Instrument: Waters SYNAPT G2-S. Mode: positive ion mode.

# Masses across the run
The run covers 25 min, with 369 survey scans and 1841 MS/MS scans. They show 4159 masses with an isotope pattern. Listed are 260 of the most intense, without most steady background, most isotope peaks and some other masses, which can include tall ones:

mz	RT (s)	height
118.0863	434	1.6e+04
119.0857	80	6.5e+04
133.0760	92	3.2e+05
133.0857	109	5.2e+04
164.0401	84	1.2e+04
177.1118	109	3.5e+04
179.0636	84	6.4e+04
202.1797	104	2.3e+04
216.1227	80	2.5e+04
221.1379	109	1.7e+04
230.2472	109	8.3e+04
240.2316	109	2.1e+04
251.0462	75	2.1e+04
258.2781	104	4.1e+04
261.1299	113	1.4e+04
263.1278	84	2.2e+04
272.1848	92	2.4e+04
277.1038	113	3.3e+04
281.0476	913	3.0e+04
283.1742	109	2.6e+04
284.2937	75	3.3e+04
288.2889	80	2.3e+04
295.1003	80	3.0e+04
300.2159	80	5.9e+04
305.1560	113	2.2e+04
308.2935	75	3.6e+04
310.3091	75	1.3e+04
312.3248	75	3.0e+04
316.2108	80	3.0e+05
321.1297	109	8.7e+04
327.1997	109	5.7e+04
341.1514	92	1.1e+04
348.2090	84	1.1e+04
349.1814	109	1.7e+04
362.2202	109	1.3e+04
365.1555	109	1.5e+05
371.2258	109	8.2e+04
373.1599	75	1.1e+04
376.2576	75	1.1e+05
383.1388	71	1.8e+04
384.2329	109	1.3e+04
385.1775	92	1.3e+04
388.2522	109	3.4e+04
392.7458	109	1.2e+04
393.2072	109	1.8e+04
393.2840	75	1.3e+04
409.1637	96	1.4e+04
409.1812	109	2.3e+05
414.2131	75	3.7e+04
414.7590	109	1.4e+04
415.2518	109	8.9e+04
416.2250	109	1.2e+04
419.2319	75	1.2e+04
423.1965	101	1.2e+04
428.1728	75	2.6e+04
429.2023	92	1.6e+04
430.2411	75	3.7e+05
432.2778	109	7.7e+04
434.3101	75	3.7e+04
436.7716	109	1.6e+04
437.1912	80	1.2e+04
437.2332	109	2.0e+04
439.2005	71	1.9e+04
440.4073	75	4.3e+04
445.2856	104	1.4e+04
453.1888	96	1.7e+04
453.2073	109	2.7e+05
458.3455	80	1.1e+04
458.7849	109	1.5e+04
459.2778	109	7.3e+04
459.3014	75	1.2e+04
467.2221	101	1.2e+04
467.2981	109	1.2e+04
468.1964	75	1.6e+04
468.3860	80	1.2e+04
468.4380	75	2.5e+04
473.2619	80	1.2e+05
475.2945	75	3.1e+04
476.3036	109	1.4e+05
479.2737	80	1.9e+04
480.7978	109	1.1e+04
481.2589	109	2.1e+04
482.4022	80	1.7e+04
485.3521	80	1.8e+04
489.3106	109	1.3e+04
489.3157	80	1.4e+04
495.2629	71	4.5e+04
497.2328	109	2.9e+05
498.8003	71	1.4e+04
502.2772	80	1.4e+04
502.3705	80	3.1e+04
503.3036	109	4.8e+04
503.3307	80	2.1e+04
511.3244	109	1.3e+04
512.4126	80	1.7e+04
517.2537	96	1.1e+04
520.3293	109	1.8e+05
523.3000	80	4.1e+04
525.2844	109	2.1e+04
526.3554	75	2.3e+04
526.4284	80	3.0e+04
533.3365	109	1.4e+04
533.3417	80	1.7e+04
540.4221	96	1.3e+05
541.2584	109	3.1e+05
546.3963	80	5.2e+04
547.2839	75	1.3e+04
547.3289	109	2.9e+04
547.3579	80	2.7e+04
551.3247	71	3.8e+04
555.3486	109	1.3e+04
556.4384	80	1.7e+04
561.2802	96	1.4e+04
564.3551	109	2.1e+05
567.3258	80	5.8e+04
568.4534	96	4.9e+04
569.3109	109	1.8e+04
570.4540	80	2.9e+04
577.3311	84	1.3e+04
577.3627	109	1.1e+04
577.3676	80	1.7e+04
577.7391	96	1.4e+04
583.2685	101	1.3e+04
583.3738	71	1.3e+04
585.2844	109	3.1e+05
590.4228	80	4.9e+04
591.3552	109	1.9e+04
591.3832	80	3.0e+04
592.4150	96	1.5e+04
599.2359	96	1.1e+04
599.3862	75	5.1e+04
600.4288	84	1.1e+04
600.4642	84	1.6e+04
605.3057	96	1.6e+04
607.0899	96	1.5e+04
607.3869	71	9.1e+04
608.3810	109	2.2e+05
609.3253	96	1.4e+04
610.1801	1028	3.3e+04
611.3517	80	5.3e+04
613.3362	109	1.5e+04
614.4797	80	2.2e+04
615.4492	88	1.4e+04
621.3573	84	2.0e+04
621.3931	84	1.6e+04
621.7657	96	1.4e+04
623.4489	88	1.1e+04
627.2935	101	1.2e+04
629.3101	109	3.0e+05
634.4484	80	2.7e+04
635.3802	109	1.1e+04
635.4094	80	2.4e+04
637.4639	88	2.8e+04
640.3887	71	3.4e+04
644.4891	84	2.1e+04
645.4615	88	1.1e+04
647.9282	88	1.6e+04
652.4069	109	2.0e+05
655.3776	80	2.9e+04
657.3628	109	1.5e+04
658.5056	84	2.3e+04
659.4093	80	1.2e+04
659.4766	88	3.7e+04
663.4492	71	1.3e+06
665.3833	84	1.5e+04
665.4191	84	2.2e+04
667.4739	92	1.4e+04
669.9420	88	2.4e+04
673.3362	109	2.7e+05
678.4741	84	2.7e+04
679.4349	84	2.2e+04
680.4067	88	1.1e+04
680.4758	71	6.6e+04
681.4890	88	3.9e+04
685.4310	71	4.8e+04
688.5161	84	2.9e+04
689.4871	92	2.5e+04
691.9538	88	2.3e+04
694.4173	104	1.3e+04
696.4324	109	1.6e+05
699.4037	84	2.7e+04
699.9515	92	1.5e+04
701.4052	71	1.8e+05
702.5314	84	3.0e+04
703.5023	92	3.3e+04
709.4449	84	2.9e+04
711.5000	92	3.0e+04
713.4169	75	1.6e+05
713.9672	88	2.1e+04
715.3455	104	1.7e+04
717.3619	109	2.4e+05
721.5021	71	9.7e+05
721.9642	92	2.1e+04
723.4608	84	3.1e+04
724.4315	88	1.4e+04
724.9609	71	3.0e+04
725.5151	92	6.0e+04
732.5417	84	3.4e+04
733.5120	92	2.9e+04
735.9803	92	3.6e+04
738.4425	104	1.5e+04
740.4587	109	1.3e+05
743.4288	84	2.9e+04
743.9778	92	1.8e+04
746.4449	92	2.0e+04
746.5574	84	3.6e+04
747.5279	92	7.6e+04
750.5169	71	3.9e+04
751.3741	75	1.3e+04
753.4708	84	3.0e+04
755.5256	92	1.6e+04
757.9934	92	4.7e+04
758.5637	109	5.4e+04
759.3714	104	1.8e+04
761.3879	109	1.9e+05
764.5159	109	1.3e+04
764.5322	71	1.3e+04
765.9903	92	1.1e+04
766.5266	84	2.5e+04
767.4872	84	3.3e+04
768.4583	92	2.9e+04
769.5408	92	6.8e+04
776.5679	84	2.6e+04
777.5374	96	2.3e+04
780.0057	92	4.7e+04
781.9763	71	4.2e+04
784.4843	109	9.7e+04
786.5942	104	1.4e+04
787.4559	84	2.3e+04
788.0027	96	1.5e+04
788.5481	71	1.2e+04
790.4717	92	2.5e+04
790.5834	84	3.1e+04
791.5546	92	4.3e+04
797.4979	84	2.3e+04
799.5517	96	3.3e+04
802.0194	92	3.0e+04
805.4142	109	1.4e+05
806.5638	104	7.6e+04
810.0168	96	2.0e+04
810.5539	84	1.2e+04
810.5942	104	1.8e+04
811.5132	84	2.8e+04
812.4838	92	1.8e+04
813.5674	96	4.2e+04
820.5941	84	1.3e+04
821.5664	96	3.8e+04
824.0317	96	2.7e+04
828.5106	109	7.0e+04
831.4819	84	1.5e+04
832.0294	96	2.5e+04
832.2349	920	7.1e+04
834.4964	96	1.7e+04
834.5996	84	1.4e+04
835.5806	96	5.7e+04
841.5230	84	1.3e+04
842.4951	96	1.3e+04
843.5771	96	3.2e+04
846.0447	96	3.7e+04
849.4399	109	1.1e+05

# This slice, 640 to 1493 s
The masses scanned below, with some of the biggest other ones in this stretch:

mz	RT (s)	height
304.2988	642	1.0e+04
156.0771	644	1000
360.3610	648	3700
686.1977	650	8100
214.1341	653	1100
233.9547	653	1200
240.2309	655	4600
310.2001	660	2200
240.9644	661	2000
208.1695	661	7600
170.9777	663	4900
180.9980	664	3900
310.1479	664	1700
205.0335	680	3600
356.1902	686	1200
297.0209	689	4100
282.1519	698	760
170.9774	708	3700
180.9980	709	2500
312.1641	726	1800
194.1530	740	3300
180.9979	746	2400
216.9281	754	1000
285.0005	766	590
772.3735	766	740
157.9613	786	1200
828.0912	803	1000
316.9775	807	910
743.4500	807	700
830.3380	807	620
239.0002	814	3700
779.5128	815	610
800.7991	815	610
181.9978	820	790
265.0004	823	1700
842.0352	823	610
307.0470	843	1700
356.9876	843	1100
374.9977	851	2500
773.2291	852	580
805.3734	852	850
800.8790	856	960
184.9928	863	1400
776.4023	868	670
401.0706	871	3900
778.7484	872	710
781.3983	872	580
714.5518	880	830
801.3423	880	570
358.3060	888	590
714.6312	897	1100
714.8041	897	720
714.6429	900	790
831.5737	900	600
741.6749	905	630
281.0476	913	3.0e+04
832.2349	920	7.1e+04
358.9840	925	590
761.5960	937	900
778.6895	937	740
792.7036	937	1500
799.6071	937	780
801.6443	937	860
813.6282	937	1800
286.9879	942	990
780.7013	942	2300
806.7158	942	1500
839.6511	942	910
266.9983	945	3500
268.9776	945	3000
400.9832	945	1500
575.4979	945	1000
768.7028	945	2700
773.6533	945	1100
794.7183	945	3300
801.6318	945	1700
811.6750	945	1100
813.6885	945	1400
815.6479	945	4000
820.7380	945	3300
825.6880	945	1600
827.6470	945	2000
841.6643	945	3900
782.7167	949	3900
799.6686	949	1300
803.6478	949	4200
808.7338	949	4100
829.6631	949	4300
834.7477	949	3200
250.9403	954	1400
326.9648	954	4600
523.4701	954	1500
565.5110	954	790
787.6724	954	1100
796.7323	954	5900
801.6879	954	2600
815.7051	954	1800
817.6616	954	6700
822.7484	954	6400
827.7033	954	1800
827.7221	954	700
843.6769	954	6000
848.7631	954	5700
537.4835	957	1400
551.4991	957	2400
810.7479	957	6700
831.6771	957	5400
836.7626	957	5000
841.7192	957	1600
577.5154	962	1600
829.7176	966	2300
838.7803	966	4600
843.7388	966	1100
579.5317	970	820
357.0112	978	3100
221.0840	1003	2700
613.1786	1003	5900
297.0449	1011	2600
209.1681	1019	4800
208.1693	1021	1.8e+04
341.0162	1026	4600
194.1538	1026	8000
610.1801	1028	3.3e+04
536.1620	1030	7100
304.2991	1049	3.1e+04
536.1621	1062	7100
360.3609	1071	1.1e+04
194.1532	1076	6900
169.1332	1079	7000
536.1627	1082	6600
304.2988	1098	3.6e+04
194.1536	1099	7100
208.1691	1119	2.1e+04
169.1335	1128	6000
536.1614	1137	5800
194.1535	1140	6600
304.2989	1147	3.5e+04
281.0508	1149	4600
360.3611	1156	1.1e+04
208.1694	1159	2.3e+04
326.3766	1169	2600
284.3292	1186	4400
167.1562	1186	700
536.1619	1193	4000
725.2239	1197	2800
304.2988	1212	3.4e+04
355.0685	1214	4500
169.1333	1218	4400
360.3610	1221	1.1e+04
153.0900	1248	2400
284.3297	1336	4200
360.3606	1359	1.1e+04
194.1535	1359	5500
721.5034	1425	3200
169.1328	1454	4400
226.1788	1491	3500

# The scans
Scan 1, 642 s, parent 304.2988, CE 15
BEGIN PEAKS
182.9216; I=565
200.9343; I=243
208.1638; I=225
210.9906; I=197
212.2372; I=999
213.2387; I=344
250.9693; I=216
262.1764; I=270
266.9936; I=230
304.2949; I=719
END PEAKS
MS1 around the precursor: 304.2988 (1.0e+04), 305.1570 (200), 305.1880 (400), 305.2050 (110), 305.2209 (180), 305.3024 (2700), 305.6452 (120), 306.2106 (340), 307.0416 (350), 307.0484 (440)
[M]+ of C21H38N; a weak lead is Benzododecinium, CCCCCCCCCCCC[N+](C)(C)Cc1ccccc1 or something close to it. Much of the strong signal is not assigned to this ion.

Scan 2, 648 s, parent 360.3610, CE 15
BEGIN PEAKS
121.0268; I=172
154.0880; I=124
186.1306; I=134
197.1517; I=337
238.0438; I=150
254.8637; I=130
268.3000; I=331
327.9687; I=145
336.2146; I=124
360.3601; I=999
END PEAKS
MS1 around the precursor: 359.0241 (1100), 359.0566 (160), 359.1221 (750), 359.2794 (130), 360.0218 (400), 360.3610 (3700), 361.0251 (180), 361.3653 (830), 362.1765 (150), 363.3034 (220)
Best ion formula, uncertain: C25H46N+. Much of the strong signal is not assigned to this ion.

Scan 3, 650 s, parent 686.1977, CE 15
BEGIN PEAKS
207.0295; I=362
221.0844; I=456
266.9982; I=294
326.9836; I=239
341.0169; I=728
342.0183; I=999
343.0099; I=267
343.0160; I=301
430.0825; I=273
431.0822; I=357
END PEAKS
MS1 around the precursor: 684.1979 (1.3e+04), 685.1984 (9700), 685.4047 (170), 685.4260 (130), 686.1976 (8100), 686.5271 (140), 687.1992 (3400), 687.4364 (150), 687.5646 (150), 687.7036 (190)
Candidate ion formulas, none certain: C33H37NO13P+ 0.26.

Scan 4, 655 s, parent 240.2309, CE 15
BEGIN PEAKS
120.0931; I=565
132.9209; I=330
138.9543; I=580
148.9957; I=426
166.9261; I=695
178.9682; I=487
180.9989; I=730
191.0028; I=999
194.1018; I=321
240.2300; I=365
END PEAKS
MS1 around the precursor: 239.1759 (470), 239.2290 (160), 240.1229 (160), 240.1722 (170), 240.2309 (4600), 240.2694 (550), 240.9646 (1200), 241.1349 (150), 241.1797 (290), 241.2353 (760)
Best ion formula, uncertain: C15H30NO+. A better scan would help confirm this. Much of the strong signal is not assigned to this ion.

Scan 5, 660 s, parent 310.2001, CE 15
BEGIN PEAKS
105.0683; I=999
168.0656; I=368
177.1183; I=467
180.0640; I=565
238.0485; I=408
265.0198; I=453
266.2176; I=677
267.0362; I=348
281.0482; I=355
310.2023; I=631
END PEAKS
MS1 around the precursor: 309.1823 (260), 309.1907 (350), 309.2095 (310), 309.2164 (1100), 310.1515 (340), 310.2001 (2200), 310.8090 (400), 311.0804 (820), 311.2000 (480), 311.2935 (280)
Best ion formula, uncertain: C17H28NO4+. Much of the strong signal is not assigned to this ion. The spectrum may be mixed.

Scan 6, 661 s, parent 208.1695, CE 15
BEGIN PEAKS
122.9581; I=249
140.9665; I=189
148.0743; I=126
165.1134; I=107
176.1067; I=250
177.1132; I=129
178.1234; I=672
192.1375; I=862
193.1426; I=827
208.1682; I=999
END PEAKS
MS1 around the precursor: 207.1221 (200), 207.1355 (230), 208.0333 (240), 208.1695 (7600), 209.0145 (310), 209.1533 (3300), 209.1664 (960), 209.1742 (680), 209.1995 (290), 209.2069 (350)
Unassigned.

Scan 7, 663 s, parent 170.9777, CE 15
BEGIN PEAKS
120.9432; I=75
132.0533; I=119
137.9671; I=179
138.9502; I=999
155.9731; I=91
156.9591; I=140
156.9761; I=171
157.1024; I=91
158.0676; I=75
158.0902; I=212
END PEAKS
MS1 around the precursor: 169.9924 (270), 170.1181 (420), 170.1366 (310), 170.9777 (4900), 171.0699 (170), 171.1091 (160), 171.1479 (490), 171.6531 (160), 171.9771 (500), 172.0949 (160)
Likely inorganic or metal-containing ion. A better scan would help confirm this. (p = 0.78)

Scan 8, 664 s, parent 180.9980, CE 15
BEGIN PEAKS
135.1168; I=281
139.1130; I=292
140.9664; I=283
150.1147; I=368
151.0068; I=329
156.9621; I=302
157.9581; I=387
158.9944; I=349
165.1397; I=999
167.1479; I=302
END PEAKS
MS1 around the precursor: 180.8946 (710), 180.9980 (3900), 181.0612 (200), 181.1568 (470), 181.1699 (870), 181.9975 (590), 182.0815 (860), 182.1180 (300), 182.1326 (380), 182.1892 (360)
Not annotated. The spectrum may be mixed.

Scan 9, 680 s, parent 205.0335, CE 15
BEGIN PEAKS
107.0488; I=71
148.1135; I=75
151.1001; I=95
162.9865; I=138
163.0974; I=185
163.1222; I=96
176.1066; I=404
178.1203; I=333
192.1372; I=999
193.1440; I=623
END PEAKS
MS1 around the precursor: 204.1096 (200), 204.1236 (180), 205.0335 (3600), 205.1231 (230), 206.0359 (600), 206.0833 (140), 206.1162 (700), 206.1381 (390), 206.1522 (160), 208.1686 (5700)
Losses from the precursor: C3H6 to 162.9865.

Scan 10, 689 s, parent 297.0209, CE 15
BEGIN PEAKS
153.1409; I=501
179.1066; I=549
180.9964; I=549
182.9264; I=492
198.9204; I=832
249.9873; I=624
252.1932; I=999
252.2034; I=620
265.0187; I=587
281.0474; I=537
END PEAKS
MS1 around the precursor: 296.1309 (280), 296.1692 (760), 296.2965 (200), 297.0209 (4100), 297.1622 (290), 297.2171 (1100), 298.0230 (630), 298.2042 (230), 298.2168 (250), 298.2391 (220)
Not annotated.

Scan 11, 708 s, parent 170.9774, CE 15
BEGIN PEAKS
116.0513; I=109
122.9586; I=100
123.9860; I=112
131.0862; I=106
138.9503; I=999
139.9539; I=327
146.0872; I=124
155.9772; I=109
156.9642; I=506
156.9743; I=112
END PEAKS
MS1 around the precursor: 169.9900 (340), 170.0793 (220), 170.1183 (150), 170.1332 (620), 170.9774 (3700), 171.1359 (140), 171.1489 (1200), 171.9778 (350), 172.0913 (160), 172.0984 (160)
No annotation. The spectrum may be mixed.

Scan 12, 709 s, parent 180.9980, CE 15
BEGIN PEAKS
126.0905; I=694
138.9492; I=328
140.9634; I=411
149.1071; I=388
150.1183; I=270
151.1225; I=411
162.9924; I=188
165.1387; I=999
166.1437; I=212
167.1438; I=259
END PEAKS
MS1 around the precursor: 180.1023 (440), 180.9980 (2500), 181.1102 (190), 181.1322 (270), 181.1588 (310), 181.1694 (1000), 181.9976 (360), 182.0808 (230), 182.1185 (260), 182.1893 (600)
Not annotated. The spectrum may be mixed.

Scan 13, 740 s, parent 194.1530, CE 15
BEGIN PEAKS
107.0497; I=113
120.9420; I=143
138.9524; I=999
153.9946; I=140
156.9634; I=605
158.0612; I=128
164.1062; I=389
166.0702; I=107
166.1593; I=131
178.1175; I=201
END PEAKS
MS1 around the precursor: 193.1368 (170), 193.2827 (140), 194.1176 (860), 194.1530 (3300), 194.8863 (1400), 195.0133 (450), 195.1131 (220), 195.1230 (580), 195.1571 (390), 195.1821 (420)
Best ion formula, uncertain: C12H20NO+. Much of the strong signal is not assigned to this ion. The spectrum may be mixed.

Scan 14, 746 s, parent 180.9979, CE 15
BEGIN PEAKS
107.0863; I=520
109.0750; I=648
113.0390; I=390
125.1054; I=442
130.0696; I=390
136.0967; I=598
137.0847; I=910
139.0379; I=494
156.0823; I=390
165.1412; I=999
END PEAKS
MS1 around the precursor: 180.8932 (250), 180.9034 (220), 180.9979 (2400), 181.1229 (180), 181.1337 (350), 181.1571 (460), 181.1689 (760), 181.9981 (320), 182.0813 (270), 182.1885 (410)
Not annotated. The spectrum may be mixed.

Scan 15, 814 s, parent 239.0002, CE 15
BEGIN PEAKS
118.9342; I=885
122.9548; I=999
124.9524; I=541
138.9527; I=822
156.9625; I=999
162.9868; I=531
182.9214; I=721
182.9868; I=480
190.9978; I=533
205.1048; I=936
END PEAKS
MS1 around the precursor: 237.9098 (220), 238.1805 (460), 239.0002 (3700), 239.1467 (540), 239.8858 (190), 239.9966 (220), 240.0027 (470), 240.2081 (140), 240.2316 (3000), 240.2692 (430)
Losses from the precursor: CH4S to 190.9978.

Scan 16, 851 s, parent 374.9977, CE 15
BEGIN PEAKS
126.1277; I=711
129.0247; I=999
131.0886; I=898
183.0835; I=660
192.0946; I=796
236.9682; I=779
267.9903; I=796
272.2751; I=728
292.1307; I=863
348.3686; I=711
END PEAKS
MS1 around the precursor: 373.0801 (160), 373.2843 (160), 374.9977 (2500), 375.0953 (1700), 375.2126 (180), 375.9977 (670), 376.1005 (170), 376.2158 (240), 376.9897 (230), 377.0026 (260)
By mass alone: 126.1277 C8H16N+. The spectrum may be mixed.

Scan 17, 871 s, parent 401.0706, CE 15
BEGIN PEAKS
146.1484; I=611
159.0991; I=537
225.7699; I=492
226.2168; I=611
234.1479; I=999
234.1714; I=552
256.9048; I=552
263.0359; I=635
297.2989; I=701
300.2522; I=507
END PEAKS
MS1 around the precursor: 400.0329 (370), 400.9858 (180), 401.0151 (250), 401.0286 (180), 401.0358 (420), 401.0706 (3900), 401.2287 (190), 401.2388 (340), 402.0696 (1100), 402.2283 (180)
No annotation. The spectrum may be mixed.

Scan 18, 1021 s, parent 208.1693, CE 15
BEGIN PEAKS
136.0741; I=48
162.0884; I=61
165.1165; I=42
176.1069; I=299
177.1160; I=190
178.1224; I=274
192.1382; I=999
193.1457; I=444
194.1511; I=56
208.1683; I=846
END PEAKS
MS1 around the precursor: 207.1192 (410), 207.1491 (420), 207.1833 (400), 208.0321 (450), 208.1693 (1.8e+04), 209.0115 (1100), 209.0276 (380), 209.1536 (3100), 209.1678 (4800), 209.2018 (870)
Best ion formula, uncertain: C13H22NO+. (p = 0.57).
Possible structures for C13H21NO [M+H]+ (probability): 0.13 CC(C)(C)c1ccc(O)c(C(C)(C)C)n1 (in silico); 0.87 none of these
Peak assignments: m/z 208.1683 C13H22NO+ precursor; m/z 193.1457 C12H19NO+•; m/z 192.1382 C12H18NO+; m/z 178.1224 C11H16NO+

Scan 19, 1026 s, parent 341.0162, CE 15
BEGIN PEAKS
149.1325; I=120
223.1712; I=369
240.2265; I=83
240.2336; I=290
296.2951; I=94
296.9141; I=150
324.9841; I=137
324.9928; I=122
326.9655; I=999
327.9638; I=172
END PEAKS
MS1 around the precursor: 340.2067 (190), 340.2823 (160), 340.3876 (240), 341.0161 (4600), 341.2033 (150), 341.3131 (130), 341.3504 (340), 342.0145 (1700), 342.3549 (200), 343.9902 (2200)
No confident match or formula.

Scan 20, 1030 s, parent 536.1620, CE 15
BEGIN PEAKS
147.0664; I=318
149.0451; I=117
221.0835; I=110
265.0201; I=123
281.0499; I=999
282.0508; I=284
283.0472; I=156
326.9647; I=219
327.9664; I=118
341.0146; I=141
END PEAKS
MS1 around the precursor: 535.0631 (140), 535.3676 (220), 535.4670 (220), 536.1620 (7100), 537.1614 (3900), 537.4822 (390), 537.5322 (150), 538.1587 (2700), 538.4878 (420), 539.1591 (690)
Likely siloxane background ion. (p = 0.95)

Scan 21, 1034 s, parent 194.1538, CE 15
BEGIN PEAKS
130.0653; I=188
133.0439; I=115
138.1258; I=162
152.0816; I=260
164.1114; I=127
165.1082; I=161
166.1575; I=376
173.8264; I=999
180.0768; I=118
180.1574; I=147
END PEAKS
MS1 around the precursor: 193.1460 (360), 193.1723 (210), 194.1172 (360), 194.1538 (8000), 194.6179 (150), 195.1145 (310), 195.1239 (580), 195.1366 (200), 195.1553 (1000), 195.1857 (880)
Best ion formula, uncertain: C12H20NO+. A better scan would help confirm this. Much of the strong signal is not assigned to this ion.

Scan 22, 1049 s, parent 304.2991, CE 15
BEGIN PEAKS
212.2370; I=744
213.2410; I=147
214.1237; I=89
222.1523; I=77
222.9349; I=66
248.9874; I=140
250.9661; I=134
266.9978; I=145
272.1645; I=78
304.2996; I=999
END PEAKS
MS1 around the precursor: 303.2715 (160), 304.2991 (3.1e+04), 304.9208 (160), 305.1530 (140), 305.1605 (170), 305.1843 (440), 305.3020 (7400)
[M]+ of C21H38N; a weak lead is Benzododecinium, CCCCCCCCCCCC[N+](C)(C)Cc1ccccc1 or something close to it.

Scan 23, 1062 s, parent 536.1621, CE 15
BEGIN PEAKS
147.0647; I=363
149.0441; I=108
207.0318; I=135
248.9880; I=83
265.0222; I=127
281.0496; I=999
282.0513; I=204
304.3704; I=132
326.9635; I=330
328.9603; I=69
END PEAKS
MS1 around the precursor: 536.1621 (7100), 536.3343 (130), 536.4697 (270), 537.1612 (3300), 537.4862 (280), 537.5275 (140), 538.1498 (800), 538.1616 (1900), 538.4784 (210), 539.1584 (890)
Likely siloxane background ion. (p = 0.95)

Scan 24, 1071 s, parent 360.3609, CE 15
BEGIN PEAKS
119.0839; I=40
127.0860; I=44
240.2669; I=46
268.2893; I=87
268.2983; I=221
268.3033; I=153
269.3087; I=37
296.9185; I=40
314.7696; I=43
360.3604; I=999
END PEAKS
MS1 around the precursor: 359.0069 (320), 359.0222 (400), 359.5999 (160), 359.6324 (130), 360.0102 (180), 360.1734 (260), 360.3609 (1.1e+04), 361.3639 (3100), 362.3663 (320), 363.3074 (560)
Best ion formula, uncertain: C25H46N+.

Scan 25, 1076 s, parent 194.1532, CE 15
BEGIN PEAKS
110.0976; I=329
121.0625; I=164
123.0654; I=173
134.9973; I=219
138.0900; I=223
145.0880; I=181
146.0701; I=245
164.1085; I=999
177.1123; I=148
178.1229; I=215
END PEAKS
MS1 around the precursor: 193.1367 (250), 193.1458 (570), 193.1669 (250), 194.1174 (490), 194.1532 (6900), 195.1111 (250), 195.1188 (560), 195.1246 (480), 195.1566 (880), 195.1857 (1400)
Composition C12H20NO+; not identified further.

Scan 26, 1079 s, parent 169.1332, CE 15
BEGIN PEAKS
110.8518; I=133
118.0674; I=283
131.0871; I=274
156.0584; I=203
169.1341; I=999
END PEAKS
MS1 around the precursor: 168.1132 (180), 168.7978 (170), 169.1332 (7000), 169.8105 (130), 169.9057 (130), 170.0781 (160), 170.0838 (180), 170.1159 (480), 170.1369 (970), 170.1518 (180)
Composition C9H17N2O+; not identified further. A better scan would help confirm this.

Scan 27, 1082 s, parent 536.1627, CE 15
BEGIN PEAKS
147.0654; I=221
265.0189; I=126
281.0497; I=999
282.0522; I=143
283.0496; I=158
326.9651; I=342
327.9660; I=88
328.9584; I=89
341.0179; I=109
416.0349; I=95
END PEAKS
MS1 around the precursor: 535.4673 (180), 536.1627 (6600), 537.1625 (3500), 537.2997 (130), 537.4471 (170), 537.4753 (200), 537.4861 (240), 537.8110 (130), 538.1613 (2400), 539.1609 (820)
Likely siloxane background ion. (p = 0.95)

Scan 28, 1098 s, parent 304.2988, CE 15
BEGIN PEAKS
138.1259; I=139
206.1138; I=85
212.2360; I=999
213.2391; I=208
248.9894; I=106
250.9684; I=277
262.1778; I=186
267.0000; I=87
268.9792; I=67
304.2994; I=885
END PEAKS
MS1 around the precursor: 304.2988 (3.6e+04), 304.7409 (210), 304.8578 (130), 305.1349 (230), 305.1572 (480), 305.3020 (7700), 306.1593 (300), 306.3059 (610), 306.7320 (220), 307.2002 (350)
Best ion formula, uncertain: C21H38N+.

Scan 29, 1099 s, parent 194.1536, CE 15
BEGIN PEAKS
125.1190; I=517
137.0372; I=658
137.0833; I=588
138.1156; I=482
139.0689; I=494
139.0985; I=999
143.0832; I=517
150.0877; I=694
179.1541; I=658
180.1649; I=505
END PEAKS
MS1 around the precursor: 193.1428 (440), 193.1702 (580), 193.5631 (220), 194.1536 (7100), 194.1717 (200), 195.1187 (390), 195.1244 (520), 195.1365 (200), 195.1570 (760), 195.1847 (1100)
Best ion formula, uncertain: C12H20NO+. Much of the strong signal is not assigned to this ion.

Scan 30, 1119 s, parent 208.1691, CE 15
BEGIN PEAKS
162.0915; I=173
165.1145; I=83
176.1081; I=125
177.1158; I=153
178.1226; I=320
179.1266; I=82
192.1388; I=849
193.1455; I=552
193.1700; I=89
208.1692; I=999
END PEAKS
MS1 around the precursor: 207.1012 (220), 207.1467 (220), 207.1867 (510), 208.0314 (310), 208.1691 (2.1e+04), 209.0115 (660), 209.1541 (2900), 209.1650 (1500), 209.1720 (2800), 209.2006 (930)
Best ion formula, uncertain: C13H22NO+. (p = 0.57).
Possible structures for C13H21NO [M+H]+ (probability): 0.13 CC(C)(C)c1ccc(O)c(C(C)(C)C)n1 (in silico); 0.87 none of these
Peak assignments: m/z 208.1692 C13H22NO+ precursor; m/z 193.1455 C12H19NO+•; m/z 192.1388 C12H18NO+; m/z 178.1226 C11H16NO+

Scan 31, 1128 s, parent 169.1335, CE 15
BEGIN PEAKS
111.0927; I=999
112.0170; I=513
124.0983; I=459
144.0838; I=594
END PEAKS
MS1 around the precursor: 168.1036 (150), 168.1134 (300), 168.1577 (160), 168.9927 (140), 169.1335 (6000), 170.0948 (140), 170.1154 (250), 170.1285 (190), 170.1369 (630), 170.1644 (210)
Best ion formula, uncertain: C9H17N2O+.

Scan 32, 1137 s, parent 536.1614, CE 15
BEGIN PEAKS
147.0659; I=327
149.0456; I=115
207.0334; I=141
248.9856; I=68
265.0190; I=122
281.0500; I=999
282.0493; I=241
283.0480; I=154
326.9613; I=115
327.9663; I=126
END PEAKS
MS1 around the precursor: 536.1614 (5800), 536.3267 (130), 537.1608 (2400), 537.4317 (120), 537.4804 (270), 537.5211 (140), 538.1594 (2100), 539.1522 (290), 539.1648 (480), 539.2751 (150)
Likely siloxane background ion. (p = 0.95)

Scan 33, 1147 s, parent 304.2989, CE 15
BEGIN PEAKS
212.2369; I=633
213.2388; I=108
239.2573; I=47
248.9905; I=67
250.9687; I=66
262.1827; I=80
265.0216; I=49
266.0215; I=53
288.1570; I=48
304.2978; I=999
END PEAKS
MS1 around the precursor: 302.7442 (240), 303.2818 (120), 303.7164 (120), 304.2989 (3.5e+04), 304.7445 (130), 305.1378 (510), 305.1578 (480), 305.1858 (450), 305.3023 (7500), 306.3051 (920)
[M]+ of C21H38N; a weak lead is Benzododecinium, CCCCCCCCCCCC[N+](C)(C)Cc1ccccc1 or something close to it. (p = 0.56).
Peak assignments: m/z 304.2978 C21H38N+ precursor; m/z 212.2369 C14H30N+

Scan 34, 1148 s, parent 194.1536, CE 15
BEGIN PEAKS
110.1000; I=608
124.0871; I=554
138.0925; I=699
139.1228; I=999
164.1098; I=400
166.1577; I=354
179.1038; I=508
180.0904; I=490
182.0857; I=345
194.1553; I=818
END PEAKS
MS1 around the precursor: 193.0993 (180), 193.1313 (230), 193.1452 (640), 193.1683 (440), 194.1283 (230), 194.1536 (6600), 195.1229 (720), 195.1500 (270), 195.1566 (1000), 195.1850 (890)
Best ion formula, uncertain: C12H20NO+. Much of the strong signal is not assigned to this ion.

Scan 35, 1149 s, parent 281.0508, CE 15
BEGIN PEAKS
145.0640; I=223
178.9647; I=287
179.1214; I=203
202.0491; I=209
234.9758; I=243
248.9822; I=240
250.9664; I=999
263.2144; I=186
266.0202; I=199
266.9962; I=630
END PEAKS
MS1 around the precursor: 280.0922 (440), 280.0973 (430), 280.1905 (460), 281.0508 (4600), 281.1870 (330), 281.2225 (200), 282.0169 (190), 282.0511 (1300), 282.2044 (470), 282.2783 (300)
Unassigned.

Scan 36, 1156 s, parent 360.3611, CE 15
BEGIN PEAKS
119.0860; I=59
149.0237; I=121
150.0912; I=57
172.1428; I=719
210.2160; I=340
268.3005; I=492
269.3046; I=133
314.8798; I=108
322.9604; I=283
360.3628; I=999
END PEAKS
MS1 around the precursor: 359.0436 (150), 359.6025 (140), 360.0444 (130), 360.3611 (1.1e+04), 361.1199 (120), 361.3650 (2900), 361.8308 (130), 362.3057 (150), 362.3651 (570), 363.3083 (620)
Best ion formula, uncertain: C25H46N+. Much of the strong signal is not assigned to this ion.

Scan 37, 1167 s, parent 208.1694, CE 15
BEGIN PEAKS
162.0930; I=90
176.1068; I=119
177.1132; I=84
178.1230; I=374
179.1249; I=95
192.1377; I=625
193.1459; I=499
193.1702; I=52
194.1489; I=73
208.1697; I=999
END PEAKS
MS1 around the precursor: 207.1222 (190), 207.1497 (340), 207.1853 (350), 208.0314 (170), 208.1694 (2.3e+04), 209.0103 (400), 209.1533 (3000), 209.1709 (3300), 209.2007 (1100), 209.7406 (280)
Best ion formula, uncertain: C13H22NO+. (p = 0.57).
Possible structures for C13H21NO [M+H]+ (probability): 0.13 CC(C)(C)c1ccc(O)c(C(C)(C)C)n1 (in silico); 0.87 none of these
Peak assignments: m/z 208.1697 C13H22NO+ precursor; m/z 193.1459 C12H19NO+•; m/z 192.1377 C12H18NO+; m/z 178.1230 C11H16NO+

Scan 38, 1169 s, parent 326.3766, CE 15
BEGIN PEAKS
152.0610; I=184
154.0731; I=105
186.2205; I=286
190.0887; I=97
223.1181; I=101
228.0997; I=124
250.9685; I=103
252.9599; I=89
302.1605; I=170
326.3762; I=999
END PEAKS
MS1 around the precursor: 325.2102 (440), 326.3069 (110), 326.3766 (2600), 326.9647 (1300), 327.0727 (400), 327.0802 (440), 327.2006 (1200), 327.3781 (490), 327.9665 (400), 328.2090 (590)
Best ion formula, uncertain: C22H48N+. The spectrum may be mixed.

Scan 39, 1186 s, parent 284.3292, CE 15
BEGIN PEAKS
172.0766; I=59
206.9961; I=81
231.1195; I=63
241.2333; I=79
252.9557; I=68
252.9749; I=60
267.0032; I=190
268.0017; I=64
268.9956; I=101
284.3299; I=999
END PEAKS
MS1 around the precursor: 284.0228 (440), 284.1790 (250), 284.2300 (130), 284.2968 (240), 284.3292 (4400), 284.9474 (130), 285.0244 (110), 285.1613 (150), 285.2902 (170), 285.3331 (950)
Best ion formula, uncertain: C19H42N+. A better scan would help confirm this.

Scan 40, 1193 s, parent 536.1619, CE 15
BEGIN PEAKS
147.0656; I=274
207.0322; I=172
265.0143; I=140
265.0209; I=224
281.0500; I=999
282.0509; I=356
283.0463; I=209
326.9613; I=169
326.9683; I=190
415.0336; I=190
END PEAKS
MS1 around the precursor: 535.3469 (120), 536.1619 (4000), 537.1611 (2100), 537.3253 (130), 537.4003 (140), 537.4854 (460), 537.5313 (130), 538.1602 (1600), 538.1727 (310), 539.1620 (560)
Likely siloxane background ion. (p = 0.95)

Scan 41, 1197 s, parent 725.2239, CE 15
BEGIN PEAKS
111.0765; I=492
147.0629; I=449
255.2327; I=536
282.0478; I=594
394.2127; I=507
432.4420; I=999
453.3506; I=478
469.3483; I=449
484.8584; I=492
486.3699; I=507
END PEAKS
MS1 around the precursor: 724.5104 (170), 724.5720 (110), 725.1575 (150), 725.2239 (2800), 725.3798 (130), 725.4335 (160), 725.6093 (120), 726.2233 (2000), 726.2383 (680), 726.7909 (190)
Best ion formula, uncertain: C33H41O18+. A better scan would help confirm this. Much of the strong signal is not assigned to this ion.

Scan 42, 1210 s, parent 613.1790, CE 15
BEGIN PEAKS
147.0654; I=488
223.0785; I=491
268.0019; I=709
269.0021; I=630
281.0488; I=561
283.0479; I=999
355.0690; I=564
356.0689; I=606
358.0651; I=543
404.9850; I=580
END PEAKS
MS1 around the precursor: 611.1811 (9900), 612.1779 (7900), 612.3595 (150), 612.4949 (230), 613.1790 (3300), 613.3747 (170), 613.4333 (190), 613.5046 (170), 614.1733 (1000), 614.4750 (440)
Not annotated.

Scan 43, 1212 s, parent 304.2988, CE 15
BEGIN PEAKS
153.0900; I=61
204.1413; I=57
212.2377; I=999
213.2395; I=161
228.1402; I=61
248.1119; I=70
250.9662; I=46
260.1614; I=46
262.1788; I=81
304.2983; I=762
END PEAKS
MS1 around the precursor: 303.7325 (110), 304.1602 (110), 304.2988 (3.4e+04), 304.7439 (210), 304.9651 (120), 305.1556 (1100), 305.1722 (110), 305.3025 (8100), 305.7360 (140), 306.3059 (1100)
[M]+ of C21H38N; a weak lead is Benzododecinium, CCCCCCCCCCCC[N+](C)(C)Cc1ccccc1 or something close to it. (p = 0.56). Likely class: Benzene and substituted derivatives.
Peak assignments: m/z 304.2983 C21H38N+ precursor; m/z 212.2377 C14H30N+

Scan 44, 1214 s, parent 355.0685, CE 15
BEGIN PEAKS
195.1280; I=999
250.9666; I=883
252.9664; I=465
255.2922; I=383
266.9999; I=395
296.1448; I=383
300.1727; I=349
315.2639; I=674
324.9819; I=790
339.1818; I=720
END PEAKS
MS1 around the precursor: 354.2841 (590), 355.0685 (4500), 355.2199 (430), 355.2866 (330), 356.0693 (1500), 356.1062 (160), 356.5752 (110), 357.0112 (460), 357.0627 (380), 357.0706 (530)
Unknown.

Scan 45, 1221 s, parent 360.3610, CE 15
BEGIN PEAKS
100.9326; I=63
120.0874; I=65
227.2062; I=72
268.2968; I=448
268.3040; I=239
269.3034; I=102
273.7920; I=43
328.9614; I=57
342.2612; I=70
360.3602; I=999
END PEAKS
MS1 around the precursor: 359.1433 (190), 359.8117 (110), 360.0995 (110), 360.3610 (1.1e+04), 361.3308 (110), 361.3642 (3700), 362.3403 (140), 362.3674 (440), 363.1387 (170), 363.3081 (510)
Best ion formula, uncertain: C25H46N+.

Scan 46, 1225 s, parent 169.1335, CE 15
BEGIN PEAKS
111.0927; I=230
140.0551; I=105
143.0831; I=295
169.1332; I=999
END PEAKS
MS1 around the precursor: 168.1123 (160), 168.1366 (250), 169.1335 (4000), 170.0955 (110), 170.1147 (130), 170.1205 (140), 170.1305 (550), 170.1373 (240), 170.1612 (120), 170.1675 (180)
Best ion formula, uncertain: C9H17N2O+. A better scan would help confirm this.

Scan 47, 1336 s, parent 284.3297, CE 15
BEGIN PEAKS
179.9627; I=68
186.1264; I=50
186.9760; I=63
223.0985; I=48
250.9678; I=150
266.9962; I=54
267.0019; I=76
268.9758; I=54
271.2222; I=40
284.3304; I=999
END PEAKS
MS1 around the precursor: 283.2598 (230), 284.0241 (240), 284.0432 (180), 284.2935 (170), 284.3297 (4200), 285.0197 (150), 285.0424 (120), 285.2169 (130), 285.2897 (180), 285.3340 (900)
Best ion formula, uncertain: C19H42N+. A better scan would help confirm this.

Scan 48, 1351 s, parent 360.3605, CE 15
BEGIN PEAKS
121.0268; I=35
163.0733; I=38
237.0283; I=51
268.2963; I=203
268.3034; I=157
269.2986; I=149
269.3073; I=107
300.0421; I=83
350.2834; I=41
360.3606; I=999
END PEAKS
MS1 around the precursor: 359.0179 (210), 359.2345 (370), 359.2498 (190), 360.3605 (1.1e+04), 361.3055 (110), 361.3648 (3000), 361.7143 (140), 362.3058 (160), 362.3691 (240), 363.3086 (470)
Best ion formula, uncertain: C25H46N+.

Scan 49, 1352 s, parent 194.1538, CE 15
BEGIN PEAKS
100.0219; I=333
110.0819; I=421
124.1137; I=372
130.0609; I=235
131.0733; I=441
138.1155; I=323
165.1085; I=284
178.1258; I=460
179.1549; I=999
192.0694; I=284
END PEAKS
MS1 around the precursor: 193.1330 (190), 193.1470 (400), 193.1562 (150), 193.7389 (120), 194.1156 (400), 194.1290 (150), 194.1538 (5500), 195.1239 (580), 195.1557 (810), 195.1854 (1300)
Best ion formula, uncertain: C12H20NO+. A better scan would help confirm this. Much of the strong signal is not assigned to this ion.

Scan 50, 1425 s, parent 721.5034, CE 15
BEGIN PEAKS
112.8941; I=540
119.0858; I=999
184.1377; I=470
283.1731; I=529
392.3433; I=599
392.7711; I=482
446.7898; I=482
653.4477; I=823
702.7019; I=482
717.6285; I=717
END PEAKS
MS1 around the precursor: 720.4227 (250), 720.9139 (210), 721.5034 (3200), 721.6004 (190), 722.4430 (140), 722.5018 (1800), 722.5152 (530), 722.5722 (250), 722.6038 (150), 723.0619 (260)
Losses from the precursor: C5H8 to 653.4477. By mass alone: 119.0858 C9H11+.

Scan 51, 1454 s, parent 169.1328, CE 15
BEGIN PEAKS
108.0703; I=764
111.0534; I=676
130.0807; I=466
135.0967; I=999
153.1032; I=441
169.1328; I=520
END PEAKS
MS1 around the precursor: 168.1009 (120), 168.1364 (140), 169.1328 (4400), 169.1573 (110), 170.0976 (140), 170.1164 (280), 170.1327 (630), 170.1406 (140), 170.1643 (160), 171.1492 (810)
Best ion formula, uncertain: C9H17N2O+. A better scan would help confirm this. Much of the strong signal is not assigned to this ion.

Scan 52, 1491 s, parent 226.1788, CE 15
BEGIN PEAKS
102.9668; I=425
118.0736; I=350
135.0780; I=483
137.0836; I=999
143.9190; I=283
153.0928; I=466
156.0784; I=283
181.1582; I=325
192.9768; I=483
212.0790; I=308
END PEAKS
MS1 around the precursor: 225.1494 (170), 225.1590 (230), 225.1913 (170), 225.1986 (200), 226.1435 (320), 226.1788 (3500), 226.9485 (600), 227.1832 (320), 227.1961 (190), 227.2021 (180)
Best ion formula, uncertain: C13H24NO2+. Much of the strong signal is not assigned to this ion.

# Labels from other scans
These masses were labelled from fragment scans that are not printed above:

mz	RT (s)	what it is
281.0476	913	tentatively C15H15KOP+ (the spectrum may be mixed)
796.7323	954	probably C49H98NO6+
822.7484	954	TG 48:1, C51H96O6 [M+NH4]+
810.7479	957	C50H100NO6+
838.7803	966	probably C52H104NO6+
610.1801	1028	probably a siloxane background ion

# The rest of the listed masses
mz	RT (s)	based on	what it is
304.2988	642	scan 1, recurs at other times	tentatively Benzododecinium or an isomer, C21H38N [M]+ (the spectrum may be mixed), usually a lab contaminant (perhaps background, or a peak's tail)
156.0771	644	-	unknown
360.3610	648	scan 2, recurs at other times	tentatively C25H46N+ (the spectrum may be mixed) (perhaps background, or a peak's tail)
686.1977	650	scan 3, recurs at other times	unknown (perhaps background, or a peak's tail)
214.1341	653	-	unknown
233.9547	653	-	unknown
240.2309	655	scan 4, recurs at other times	tentatively C15H30NO+ (the spectrum may be mixed) (perhaps background, or a peak's tail)
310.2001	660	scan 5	tentatively C17H28NO4+ (the spectrum may be mixed)
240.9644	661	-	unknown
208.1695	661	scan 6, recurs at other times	unknown (perhaps background, or a peak's tail)
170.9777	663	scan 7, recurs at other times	probably an inorganic or metal-containing ion (perhaps background, or a peak's tail)
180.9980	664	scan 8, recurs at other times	unknown (perhaps background, or a peak's tail)
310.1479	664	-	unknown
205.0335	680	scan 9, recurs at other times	unknown (perhaps background, or a peak's tail)
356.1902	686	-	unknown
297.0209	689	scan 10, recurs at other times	unknown (perhaps background, or a peak's tail)
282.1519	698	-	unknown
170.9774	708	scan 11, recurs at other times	unknown (perhaps background, or a peak's tail)
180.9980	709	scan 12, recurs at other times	unknown (perhaps background, or a peak's tail)
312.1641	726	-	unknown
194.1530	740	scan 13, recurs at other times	tentatively C12H20NO+ (the spectrum may be mixed) (perhaps background, or a peak's tail)
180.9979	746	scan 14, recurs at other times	unknown (perhaps background, or a peak's tail)
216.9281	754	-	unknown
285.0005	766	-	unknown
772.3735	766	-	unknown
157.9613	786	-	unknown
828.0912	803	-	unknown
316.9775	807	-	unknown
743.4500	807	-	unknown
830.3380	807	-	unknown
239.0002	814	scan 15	unknown
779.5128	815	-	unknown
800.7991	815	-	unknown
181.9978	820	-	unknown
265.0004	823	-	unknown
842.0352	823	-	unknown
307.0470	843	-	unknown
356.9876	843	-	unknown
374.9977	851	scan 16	unknown
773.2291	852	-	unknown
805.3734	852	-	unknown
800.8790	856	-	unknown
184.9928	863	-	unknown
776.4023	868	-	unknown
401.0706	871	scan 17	unknown
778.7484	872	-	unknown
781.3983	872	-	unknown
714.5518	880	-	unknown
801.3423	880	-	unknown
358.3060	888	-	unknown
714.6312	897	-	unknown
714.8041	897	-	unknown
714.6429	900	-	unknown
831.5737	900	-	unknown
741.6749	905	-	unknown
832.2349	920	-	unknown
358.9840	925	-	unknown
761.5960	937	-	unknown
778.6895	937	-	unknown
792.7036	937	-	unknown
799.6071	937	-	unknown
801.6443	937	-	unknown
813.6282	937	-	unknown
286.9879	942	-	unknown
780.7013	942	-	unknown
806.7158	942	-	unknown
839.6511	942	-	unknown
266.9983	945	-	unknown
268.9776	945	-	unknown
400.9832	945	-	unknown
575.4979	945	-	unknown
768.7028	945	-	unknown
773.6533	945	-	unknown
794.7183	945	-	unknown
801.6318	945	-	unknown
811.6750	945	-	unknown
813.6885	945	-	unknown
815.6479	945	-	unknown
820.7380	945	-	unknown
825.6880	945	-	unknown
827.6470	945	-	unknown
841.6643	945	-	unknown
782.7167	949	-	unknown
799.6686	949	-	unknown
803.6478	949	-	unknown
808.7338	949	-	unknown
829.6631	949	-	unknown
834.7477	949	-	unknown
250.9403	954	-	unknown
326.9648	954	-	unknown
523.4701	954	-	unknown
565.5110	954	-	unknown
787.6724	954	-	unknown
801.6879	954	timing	probably [M+Na]+ of the molecule that gives 796.7323 (C49H94O6)
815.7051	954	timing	probably [M+Na]+ of the molecule that gives 810.7479 (C50H96O6)
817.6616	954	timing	probably [M+K]+ of the molecule that gives 796.7323 (C49H94O6)
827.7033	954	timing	probably [M+Na]+ of the molecule that gives 822.7484 (TG 48:1)
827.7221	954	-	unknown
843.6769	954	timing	probably [M+K]+ of the molecule that gives 822.7484 (TG 48:1)
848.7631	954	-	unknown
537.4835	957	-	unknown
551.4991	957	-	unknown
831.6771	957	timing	probably [M+K]+ of the molecule that gives 810.7479 (C50H96O6)
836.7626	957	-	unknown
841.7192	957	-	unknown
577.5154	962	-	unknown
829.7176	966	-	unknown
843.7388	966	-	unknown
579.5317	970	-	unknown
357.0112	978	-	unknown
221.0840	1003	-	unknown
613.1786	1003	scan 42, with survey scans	probably an isotope peak of 610.1801
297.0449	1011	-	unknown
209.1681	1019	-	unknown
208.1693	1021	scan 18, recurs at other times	tentatively C13H22NO+ (perhaps background, or a peak's tail)
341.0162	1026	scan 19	unknown
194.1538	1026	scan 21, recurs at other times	tentatively C12H20NO+ (the spectrum may be mixed) (perhaps background, or a peak's tail)
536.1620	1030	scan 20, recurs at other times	probably a siloxane background ion (perhaps background, or a peak's tail)
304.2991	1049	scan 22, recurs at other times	tentatively Benzododecinium or an isomer, C21H38N [M]+, usually a lab contaminant (perhaps background, or a peak's tail)
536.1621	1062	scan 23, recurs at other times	probably a siloxane background ion (perhaps background, or a peak's tail)
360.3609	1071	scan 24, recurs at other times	tentatively C25H46N+ (perhaps background, or a peak's tail)
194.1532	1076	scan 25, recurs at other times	probably C12H20NO+ (perhaps background, or a peak's tail)
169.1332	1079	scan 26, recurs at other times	probably C9H17N2O+ (perhaps background, or a peak's tail)
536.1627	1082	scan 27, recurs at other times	probably a siloxane background ion (perhaps background, or a peak's tail)
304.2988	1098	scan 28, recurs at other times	tentatively C21H38N+ (perhaps background, or a peak's tail)
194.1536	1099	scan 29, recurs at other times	tentatively C12H20NO+ (the spectrum may be mixed) (perhaps background, or a peak's tail)
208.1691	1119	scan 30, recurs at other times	tentatively C13H22NO+ (perhaps background, or a peak's tail)
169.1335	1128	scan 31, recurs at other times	tentatively C9H17N2O+ (perhaps background, or a peak's tail)
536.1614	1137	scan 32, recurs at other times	probably a siloxane background ion (perhaps background, or a peak's tail)
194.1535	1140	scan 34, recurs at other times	tentatively C12H20NO+ (the spectrum may be mixed) (perhaps background, or a peak's tail)
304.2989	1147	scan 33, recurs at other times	tentatively Benzododecinium or an isomer, C21H38N [M]+, usually a lab contaminant (perhaps background, or a peak's tail)
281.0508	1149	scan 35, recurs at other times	unknown (perhaps background, or a peak's tail)
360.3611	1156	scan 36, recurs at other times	tentatively C25H46N+ (the spectrum may be mixed) (perhaps background, or a peak's tail)
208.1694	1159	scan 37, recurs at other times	tentatively C13H22NO+ (perhaps background, or a peak's tail)
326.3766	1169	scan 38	tentatively C22H48N+ (the spectrum may be mixed)
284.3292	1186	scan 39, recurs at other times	tentatively C19H42N+ (perhaps background, or a peak's tail)
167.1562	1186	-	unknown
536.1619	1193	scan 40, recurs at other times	probably a siloxane background ion (perhaps background, or a peak's tail)
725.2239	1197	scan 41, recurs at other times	tentatively C33H41O18+ (the spectrum may be mixed) (perhaps background, or a peak's tail)
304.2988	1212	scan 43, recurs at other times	tentatively Benzododecinium or an isomer, C21H38N [M]+, usually a lab contaminant (perhaps background, or a peak's tail)
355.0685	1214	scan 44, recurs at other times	unknown (perhaps background, or a peak's tail)
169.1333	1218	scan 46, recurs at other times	tentatively C9H17N2O+ (perhaps background, or a peak's tail)
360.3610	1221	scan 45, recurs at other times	tentatively C25H46N+ (perhaps background, or a peak's tail)
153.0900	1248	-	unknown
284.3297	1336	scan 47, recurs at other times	tentatively C19H42N+ (perhaps background, or a peak's tail)
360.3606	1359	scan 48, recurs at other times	tentatively C25H46N+ (perhaps background, or a peak's tail)
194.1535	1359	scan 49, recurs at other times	tentatively C12H20NO+ (the spectrum may be mixed) (perhaps background, or a peak's tail)
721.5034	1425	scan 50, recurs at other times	unknown (perhaps background, or a peak's tail)
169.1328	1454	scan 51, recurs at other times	tentatively C9H17N2O+ (the spectrum may be mixed) (perhaps background, or a peak's tail)
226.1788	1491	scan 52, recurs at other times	tentatively C13H24NO2+ (the spectrum may be mixed) (perhaps background, or a peak's tail)

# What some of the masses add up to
- At 954 s, 3 masses probably come from one molecule, TG 48:1 (C51H96O6): 822.7484 [M+NH4]+, 827.7033 [M+Na]+ and 843.6769 [M+K]+.
- At 954 s, 3 masses probably come from one molecule, C49H94O6: 796.7323 [M+NH4]+, 801.6879 [M+Na]+ and 817.6616 [M+K]+.
- At 957 s, 3 masses probably come from one molecule, C50H96O6: 810.7479 [M+NH4]+, 815.7051 [M+Na]+ and 831.6771 [M+K]+.